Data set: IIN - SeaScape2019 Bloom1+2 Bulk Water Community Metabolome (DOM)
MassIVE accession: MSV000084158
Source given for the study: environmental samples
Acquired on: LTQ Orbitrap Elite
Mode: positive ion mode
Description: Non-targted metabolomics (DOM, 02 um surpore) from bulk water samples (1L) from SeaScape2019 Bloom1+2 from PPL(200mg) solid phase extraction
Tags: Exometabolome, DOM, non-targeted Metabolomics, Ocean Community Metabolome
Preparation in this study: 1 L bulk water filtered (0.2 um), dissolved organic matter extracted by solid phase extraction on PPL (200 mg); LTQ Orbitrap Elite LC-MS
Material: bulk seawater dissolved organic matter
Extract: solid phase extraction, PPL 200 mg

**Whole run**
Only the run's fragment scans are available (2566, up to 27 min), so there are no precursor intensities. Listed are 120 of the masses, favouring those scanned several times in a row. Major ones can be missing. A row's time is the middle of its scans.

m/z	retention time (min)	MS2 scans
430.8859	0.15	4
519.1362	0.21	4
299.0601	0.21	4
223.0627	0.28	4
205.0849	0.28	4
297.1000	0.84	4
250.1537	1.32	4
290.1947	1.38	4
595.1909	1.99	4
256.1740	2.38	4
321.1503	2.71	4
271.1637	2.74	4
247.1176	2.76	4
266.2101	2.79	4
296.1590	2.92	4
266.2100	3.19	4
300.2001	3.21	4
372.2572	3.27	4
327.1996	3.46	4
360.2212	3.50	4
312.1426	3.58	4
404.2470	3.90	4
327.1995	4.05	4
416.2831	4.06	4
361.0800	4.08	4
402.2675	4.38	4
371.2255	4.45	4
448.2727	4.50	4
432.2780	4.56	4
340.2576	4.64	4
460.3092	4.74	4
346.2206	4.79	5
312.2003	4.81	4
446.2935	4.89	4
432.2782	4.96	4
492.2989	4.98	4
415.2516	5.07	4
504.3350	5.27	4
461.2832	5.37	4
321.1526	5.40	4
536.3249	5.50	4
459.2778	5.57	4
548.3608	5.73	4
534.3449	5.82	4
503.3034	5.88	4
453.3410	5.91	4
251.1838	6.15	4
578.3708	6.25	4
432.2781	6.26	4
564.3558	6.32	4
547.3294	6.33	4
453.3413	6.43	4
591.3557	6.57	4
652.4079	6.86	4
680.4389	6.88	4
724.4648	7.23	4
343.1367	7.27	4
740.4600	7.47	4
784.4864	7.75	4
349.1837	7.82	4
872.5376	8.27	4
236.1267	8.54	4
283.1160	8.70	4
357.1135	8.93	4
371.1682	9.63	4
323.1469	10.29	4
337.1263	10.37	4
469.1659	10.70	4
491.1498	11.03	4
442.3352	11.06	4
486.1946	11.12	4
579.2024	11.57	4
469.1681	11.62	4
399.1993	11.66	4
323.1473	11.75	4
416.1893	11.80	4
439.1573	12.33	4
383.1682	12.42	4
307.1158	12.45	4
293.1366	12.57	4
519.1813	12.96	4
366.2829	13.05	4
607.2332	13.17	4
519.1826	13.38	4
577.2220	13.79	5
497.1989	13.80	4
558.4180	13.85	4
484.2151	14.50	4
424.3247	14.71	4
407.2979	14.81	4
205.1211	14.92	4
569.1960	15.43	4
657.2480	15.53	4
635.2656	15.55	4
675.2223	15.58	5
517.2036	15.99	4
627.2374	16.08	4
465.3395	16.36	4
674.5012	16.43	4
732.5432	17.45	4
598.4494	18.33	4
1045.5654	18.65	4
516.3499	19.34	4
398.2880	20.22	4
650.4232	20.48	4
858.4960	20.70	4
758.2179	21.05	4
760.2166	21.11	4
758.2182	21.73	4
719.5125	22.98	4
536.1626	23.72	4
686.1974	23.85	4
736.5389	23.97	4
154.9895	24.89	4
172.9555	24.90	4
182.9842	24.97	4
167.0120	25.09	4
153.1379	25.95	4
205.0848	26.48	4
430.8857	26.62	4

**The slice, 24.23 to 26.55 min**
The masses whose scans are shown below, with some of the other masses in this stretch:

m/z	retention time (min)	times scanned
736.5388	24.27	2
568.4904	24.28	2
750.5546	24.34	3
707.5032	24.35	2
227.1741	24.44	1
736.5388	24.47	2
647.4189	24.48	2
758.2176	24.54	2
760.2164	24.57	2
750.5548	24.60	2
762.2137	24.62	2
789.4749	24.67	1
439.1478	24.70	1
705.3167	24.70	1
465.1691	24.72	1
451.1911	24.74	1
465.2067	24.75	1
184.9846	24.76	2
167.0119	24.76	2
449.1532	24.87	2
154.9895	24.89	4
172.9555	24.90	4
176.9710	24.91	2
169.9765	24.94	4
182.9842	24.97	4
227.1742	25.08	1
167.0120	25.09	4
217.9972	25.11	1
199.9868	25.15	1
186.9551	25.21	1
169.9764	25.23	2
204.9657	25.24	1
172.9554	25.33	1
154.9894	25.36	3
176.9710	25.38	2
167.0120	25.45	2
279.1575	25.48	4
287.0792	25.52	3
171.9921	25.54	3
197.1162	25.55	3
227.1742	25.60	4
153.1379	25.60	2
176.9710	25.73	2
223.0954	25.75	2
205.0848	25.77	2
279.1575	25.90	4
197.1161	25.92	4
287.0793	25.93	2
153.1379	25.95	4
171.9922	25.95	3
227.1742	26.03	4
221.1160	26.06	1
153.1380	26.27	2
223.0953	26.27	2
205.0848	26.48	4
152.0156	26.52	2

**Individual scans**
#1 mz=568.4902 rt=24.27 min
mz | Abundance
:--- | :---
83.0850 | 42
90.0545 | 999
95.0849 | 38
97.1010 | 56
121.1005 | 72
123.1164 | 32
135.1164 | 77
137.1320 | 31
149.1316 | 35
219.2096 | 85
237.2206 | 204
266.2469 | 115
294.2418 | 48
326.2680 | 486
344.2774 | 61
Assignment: The ion is C34H66NO5+. Class: Carboxylic acids and derivatives.
Assigned peaks:
83.0850: C6H11+
90.0545: C3H8NO2+
97.1010: C7H13+
121.1005: C9H13+
135.1164: C10H15+
219.2096: C16H27+
237.2206: C16H29O+
266.2469: C17H32NO+
294.2418: C18H32NO2+
326.2680: C19H36NO3+
344.2774: C19H38NO4+

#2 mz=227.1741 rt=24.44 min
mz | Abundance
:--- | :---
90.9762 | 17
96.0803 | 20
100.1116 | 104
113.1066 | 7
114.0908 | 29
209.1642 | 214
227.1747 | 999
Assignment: The ion is C12H23N2O2+.
Assigned peaks:
96.0803: C6H10N+
100.1116: C6H14N+
114.0908: C6H12NO+
209.1642: C12H21N2O+ loss of H2O
227.1747: precursor

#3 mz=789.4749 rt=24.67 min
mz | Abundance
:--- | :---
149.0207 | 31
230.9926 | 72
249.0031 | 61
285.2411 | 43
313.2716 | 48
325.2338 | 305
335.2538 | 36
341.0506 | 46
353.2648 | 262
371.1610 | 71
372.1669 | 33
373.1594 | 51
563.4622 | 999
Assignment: Tentatively the lipid SQDG 30:0 (C39H74O12S, [M+Na]+).
Assigned peaks:
230.9926: C6H8NaO6S+
249.0031: C6H10NaO7S+
285.2411: C17H33O3+
313.2716: C19H37O3+
325.2338: C17H34NaO4+
341.0506: C9H18NaO10S+
353.2648: C19H38NaO4+
563.4622: C33H64NaO5+

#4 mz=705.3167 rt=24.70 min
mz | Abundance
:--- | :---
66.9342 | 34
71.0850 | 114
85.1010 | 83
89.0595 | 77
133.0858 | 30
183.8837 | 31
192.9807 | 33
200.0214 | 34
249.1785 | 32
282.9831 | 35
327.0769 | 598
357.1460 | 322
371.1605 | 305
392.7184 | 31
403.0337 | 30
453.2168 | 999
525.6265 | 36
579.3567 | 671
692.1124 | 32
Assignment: Small ions: 89.0595 C4H9O2+, 85.1010 C6H13+, 71.0850 C5H11+. No confident formula. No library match.

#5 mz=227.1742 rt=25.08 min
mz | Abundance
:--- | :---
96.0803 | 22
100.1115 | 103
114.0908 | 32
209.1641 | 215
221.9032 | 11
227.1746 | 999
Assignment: Ion C12H23N2O2+, likely [M+H]+ of C12H22N2O2; structure open.
Assigned peaks:
96.0803: C6H10N+
100.1115: C6H14N+
114.0908: C6H12NO+
209.1641: C12H21N2O+ loss of H2O
227.1746: precursor
Structure candidates for C12H22N2O2 [M+H]+, most likely first:
1,8-diazacyclotetradeca-7,14-diene-7,14-diol, OC1=NCCCCCC(O)=NCCCCC1, p=0.41
1,8-diazacyclotetradecane-2,7-dione, O=C1CCCCC(=O)NCCCCCCN1, p=0.11
6-(3,4,5,6-tetrahydro-2H-azepin-7-ylamino)hexanoic acid, O=C(O)CCCCCNC1=NCCCCC1, p=0.06
none of these, p=0.42

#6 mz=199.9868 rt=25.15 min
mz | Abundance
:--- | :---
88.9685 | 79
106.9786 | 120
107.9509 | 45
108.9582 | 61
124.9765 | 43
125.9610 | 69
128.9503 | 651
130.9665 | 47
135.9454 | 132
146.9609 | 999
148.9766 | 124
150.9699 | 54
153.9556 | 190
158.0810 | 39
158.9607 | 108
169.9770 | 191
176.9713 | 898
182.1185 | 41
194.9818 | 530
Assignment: Reads as inorganic or metal-containing ion.

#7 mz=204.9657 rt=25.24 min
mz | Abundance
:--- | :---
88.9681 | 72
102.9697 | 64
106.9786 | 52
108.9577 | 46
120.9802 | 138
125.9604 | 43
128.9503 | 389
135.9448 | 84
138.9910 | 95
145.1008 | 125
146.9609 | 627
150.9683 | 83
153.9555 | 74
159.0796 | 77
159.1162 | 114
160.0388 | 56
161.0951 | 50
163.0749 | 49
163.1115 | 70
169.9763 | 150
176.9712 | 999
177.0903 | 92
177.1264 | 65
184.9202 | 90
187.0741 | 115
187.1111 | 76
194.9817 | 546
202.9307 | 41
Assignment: Reads as inorganic or metal-containing ion.

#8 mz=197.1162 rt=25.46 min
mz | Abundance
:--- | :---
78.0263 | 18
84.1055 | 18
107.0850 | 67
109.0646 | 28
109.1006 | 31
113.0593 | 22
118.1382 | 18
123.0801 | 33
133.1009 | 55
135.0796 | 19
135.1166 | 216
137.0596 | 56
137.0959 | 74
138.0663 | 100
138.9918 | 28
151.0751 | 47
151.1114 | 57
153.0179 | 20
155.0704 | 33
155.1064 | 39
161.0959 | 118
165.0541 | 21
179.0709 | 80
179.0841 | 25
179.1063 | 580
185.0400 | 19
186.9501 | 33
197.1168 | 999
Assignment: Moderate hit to Loliolide, CC1(C)CC(O)CC2(C)OC(=O)C=C12; C11H16O3 as [M+H]+. The formula is firmer than the structure.
Assigned peaks:
107.0850: C8H11+ loss of C3H6O3
109.0646: C7H9O+ loss of C4H8O2
109.1006: C8H13+ loss of C3H4O3
113.0593: C6H9O2+ loss of C5H8O
123.0801: C8H11O+ loss of C3H6O2
133.1009: C10H13+ loss of CH2O2 + H2O
135.0796: C9H11O+ loss of C2H6O2
135.1166: C10H15+ loss of CH2O3
137.0596: C8H9O2+ loss of C3H8O
137.0959: C9H13O+ loss of C2H4O2
151.0751: C9H11O2+ loss of C2H6O
151.1114: C10H15O+ loss of CH2O2
161.0959: C11H13O+ loss of 2 H2O
179.1063: C11H15O2+ loss of H2O
197.1168: precursor

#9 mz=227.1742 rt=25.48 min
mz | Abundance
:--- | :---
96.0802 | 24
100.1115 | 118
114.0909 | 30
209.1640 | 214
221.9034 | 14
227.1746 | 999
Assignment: Ion C12H23N2O2+, likely [M+H]+ of C12H22N2O2; structure open.
Assigned peaks:
96.0802: C6H10N+
100.1115: C6H14N+
114.0909: C6H12NO+
209.1640: C12H21N2O+ loss of H2O
227.1746: precursor
Structure candidates for C12H22N2O2 [M+H]+, most likely first:
1,8-diazacyclotetradeca-7,14-diene-7,14-diol, OC1=NCCCCCC(O)=NCCCCC1, p=0.41
1,8-diazacyclotetradecane-2,7-dione, O=C1CCCCC(=O)NCCCCCCN1, p=0.11
6-(3,4,5,6-tetrahydro-2H-azepin-7-ylamino)hexanoic acid, O=C(O)CCCCCNC1=NCCCCC1, p=0.06
none of these, p=0.42

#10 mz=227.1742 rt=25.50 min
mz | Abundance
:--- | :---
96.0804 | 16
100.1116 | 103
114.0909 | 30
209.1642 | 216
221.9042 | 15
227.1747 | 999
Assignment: Ion C12H23N2O2+, likely [M+H]+ of C12H22N2O2; structure open.
Assigned peaks:
96.0804: C6H10N+
100.1116: C6H14N+
114.0909: C6H12NO+
209.1642: C12H21N2O+ loss of H2O
227.1747: precursor
Structure candidates for C12H22N2O2 [M+H]+, most likely first:
1,8-diazacyclotetradeca-7,14-diene-7,14-diol, OC1=NCCCCCC(O)=NCCCCC1, p=0.41
1,8-diazacyclotetradecane-2,7-dione, O=C1CCCCC(=O)NCCCCCCN1, p=0.11
6-(3,4,5,6-tetrahydro-2H-azepin-7-ylamino)hexanoic acid, O=C(O)CCCCCNC1=NCCCCC1, p=0.06
none of these, p=0.42

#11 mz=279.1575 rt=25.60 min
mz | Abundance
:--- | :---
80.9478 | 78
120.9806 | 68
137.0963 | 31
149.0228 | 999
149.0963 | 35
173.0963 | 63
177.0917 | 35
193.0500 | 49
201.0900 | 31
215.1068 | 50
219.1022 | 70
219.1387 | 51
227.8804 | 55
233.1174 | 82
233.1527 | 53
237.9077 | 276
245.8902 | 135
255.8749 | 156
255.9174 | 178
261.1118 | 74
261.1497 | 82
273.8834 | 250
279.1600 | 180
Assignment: Ion C16H23O4+, likely [M+H]+ of C16H22O4; structure open. Class: Benzene and substituted derivatives.
Assigned peaks:
149.0228: C8H5O3+
173.0963: C12H13O+
215.1068: C14H15O2+
233.1527: C15H21O2+ loss of CH2O2
279.1600: precursor

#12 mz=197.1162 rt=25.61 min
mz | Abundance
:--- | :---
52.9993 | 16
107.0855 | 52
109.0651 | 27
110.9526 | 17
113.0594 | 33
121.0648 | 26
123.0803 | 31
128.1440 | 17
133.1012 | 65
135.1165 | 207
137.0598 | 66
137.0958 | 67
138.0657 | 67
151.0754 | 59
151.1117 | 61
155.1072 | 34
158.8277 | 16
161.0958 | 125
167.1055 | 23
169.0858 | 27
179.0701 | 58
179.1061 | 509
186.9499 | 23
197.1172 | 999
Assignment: Level 3: C11H16O3 | [M+H]+ | Loliolide or isomer | CC1(C)CC(O)CC2(C)OC(=O)C=C12. Compound class: Organoheterocyclic compounds > Benzofurans.
Assigned peaks:
107.0855: C8H11+ loss of C3H6O3
109.0651: C7H9O+ loss of C4H8O2
113.0594: C6H9O2+ loss of C5H8O
121.0648: C8H9O+ loss of C3H8O2
123.0803: C8H11O+ loss of C3H6O2
133.1012: C10H13+ loss of CH2O2 + H2O
135.1165: C10H15+ loss of CH2O3
137.0598: C8H9O2+ loss of C3H8O
137.0958: C9H13O+ loss of C2H4O2
151.0754: C9H11O2+ loss of C2H6O
151.1117: C10H15O+ loss of CH2O2
161.0958: C11H13O+ loss of 2 H2O
179.1061: C11H15O2+ loss of H2O
197.1172: precursor

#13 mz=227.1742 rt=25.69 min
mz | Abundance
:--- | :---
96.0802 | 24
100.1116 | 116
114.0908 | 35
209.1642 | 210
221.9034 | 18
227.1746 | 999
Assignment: The ion is C12H23N2O2+.
Assigned peaks:
96.0802: C6H10N+
100.1116: C6H14N+
114.0908: C6H12NO+
209.1642: C12H21N2O+ loss of H2O
227.1746: precursor

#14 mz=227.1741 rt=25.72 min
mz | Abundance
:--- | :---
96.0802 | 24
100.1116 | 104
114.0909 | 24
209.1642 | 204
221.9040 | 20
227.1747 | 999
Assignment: The ion is C12H23N2O2+.
Assigned peaks:
96.0802: C6H10N+
100.1116: C6H14N+
114.0909: C6H12NO+
209.1642: C12H21N2O+ loss of H2O
227.1747: precursor

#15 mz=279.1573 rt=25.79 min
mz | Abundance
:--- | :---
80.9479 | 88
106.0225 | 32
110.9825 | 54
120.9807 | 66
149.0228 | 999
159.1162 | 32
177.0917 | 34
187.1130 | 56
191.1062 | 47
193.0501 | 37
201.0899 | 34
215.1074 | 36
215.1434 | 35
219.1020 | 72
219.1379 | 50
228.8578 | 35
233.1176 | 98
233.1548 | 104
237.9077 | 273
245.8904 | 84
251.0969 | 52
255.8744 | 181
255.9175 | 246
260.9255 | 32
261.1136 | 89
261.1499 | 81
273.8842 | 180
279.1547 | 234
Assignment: Ion C16H23O4+, likely [M+H]+ of C16H22O4; structure open. Class: Benzene and substituted derivatives.
Assigned peaks:
149.0228: C8H5O3+
191.1062: C12H15O2+ loss of C4H8O2
219.1379: C14H19O2+ loss of C2H4O2

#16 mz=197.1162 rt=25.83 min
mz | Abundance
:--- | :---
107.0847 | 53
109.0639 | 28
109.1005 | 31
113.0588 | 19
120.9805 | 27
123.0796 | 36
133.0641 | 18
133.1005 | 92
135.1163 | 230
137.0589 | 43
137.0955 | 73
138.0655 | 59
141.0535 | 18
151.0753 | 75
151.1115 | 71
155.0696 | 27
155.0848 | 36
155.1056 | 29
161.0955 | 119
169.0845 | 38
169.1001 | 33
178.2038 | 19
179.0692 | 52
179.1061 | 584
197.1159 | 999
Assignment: Level 3: C11H16O3 | [M+H]+ | Loliolide or isomer | CC1(C)CC(O)CC2(C)OC(=O)C=C12. Compound class: Organoheterocyclic compounds > Benzofurans.
Assigned peaks:
107.0847: C8H11+ loss of C3H6O3
109.0639: C7H9O+ loss of C4H8O2
109.1005: C8H13+ loss of C3H4O3
113.0588: C6H9O2+ loss of C5H8O
123.0796: C8H11O+ loss of C3H6O2
133.1005: C10H13+ loss of CH2O2 + H2O
135.1163: C10H15+ loss of CH2O3
137.0589: C8H9O2+ loss of C3H8O
137.0955: C9H13O+ loss of C2H4O2
151.0753: C9H11O2+ loss of C2H6O
151.1115: C10H15O+ loss of CH2O2
161.0955: C11H13O+ loss of 2 H2O
179.1061: C11H15O2+ loss of H2O
197.1159: precursor

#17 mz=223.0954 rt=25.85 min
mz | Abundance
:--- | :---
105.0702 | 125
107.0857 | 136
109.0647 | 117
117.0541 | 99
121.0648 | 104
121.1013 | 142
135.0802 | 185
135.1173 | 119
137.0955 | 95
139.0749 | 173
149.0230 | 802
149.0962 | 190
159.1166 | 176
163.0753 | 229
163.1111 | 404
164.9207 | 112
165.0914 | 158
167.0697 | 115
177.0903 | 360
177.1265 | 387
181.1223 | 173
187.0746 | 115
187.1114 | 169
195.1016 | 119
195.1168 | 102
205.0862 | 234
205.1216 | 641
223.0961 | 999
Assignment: Ion C12H15O4+, likely [M+H]+ of C12H14O4; structure open.
Assigned peaks:
105.0702: C8H9+
107.0857: C8H11+
109.0647: C7H9O+
117.0541: C5H9O3+
121.0648: C8H9O+
121.1013: C9H13+
135.0802: C9H11O+ loss of C3H4O3
137.0955: C9H13O+ loss of C3H2O3
139.0749: C8H11O2+ loss of C4H4O2
149.0230: C8H5O3+ loss of C4H10O
149.0962: C10H13O+ loss of C2H2O3
163.0753: C10H11O2+ loss of C2H4O2
165.0914: C10H13O2+ loss of C2H2O2
167.0697: C9H11O3+ loss of C3H4O
177.0903: C11H13O2+ loss of CH2O2
187.0746: C12H11O2+ loss of 2 H2O
195.1016: C11H15O3+ loss of CO
223.0961: precursor
Structure candidates for C12H14O4 [M+H]+, most likely first:
Diethyl phthalate, CCOC(=O)c1ccccc1C(=O)OCC, p=0.18
Monobutyl phthalate, CCCCOC(=O)c1ccccc1C(=O)O, p=0.06
none of these, p=0.76

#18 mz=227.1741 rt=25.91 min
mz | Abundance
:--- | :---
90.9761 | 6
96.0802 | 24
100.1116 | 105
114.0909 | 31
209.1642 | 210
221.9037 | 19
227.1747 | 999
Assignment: Ion C12H23N2O2+, likely [M+H]+ of C12H22N2O2; structure open.
Assigned peaks:
96.0802: C6H10N+
100.1116: C6H14N+
114.0909: C6H12NO+
209.1642: C12H21N2O+ loss of H2O
227.1747: precursor
Structure candidates for C12H22N2O2 [M+H]+, most likely first:
1,8-diazacyclotetradeca-7,14-diene-7,14-diol, OC1=NCCCCCC(O)=NCCCCC1, p=0.40
1,8-diazacyclotetradecane-2,7-dione, O=C1CCCCC(=O)NCCCCCCN1, p=0.11
6-(3,4,5,6-tetrahydro-2H-azepin-7-ylamino)hexanoic acid, O=C(O)CCCCCNC1=NCCCCC1, p=0.06
none of these, p=0.43

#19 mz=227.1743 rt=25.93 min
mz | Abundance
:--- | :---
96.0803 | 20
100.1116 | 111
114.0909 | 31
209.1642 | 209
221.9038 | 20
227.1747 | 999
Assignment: Ion C12H23N2O2+, likely [M+H]+ of C12H22N2O2; structure open.
Assigned peaks:
96.0803: C6H10N+
100.1116: C6H14N+
114.0909: C6H12NO+
209.1642: C12H21N2O+ loss of H2O
227.1747: precursor
Structure candidates for C12H22N2O2 [M+H]+, most likely first:
1,8-diazacyclotetradeca-7,14-diene-7,14-diol, OC1=NCCCCCC(O)=NCCCCC1, p=0.41
1,8-diazacyclotetradecane-2,7-dione, O=C1CCCCC(=O)NCCCCCCN1, p=0.11
6-(3,4,5,6-tetrahydro-2H-azepin-7-ylamino)hexanoic acid, O=C(O)CCCCCNC1=NCCCCC1, p=0.06
none of these, p=0.42

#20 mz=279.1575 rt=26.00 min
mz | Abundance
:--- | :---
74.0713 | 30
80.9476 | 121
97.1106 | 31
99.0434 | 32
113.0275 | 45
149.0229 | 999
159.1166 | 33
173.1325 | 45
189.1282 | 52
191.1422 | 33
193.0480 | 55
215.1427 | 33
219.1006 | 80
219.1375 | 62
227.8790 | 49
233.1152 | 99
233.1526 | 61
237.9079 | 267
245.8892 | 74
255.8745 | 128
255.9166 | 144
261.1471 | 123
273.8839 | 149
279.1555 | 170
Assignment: Ion C16H23O4+, likely [M+H]+ of C16H22O4; structure open.
Assigned peaks:
149.0229: C8H5O3+
173.1325: C13H17+
193.0480: C10H9O4+ loss of C6H14
219.1006: C13H15O3+ loss of C3H8O
219.1375: C14H19O2+ loss of C2H4O2
233.1526: C15H21O2+ loss of CH2O2
261.1471: C16H21O3+ loss of H2O
279.1555: precursor

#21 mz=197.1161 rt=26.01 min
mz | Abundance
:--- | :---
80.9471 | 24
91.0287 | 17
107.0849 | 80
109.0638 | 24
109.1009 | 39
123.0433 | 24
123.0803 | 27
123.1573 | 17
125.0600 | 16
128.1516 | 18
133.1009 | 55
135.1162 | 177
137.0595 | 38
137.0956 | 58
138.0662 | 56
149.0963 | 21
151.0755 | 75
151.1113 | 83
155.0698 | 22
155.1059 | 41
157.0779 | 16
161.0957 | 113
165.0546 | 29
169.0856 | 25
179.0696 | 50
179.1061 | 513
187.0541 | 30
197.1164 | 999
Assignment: Formula C11H16O3, ion [M+H]+. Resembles Loliolide (CC1(C)CC(O)CC2(C)OC(=O)C=C12) but not peak for peak; possibly an isomer.
Assigned peaks:
107.0849: C8H11+ loss of C3H6O3
109.0638: C7H9O+ loss of C4H8O2
109.1009: C8H13+ loss of C3H4O3
123.0433: C7H7O2+ loss of C4H10O
123.0803: C8H11O+ loss of C3H6O2
133.1009: C10H13+ loss of CH2O2 + H2O
135.1162: C10H15+ loss of CH2O3
137.0595: C8H9O2+ loss of C3H8O
137.0956: C9H13O+ loss of C2H4O2
151.0755: C9H11O2+ loss of C2H6O
151.1113: C10H15O+ loss of CH2O2
161.0957: C11H13O+ loss of 2 H2O
179.1061: C11H15O2+ loss of H2O
197.1164: precursor

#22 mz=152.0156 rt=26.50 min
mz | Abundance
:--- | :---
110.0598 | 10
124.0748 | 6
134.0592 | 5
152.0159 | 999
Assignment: Best ion formula, uncertain: C7H6NOS+.

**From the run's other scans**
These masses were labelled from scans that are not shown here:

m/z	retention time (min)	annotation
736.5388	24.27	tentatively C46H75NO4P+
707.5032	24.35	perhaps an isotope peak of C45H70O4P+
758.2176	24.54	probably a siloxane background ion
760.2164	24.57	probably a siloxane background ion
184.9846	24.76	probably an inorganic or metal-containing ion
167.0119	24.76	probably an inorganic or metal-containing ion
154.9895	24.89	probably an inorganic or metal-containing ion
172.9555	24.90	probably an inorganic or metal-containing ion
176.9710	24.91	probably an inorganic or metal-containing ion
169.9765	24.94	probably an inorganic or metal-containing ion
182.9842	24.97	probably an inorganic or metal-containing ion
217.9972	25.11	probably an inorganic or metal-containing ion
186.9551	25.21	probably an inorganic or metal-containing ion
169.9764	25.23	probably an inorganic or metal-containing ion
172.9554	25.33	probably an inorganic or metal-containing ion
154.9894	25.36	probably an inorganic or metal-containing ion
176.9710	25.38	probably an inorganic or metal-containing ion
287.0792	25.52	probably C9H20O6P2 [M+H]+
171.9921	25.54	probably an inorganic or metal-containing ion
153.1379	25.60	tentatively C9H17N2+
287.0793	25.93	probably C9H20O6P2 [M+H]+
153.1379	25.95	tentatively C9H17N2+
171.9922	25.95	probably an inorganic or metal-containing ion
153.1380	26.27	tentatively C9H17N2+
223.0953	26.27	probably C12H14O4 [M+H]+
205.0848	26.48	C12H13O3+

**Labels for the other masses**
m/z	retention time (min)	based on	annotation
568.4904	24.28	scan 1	C34H66NO5+
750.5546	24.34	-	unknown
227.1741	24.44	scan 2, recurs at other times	C12H23N2O2+ (perhaps background, or a peak's tail)
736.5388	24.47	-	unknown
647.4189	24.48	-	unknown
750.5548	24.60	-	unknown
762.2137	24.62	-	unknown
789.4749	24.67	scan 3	tentatively SQDG 30:0, C39H74O12S [M+Na]+
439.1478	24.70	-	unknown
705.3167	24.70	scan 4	unknown
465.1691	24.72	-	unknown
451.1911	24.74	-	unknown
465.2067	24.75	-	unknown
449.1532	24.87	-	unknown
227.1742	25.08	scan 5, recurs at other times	probably C12H22N2O2 [M+H]+ (perhaps background, or a peak's tail)
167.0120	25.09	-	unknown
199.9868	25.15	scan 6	probably an inorganic or metal-containing ion
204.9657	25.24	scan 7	probably an inorganic or metal-containing ion
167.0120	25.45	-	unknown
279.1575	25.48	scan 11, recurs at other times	probably C16H22O4 [M+H]+ (perhaps background, or a peak's tail)
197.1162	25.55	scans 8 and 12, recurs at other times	tentatively Loliolide or an isomer, C11H16O3 [M+H]+ (perhaps background, or a peak's tail)
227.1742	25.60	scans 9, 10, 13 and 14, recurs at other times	probably C12H22N2O2 [M+H]+ (perhaps background, or a peak's tail)
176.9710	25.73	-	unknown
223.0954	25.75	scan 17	probably C12H14O4 [M+H]+
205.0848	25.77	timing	probably [M+H-H2O]+ of the molecule that gives 223.0954 (C12H14O4)
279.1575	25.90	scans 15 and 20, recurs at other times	probably C16H22O4 [M+H]+ (perhaps background, or a peak's tail)
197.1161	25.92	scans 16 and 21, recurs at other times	tentatively Loliolide or an isomer, C11H16O3 [M+H]+ (perhaps background, or a peak's tail)
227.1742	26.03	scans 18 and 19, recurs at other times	probably C12H22N2O2 [M+H]+ (perhaps background, or a peak's tail)
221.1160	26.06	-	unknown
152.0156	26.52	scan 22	tentatively C7H6NOS+

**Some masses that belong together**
- At 25.75 min, 2 masses probably come from one molecule, C12H14O4: 223.0954 [M+H]+ and 205.0848 [M+H-H2O]+.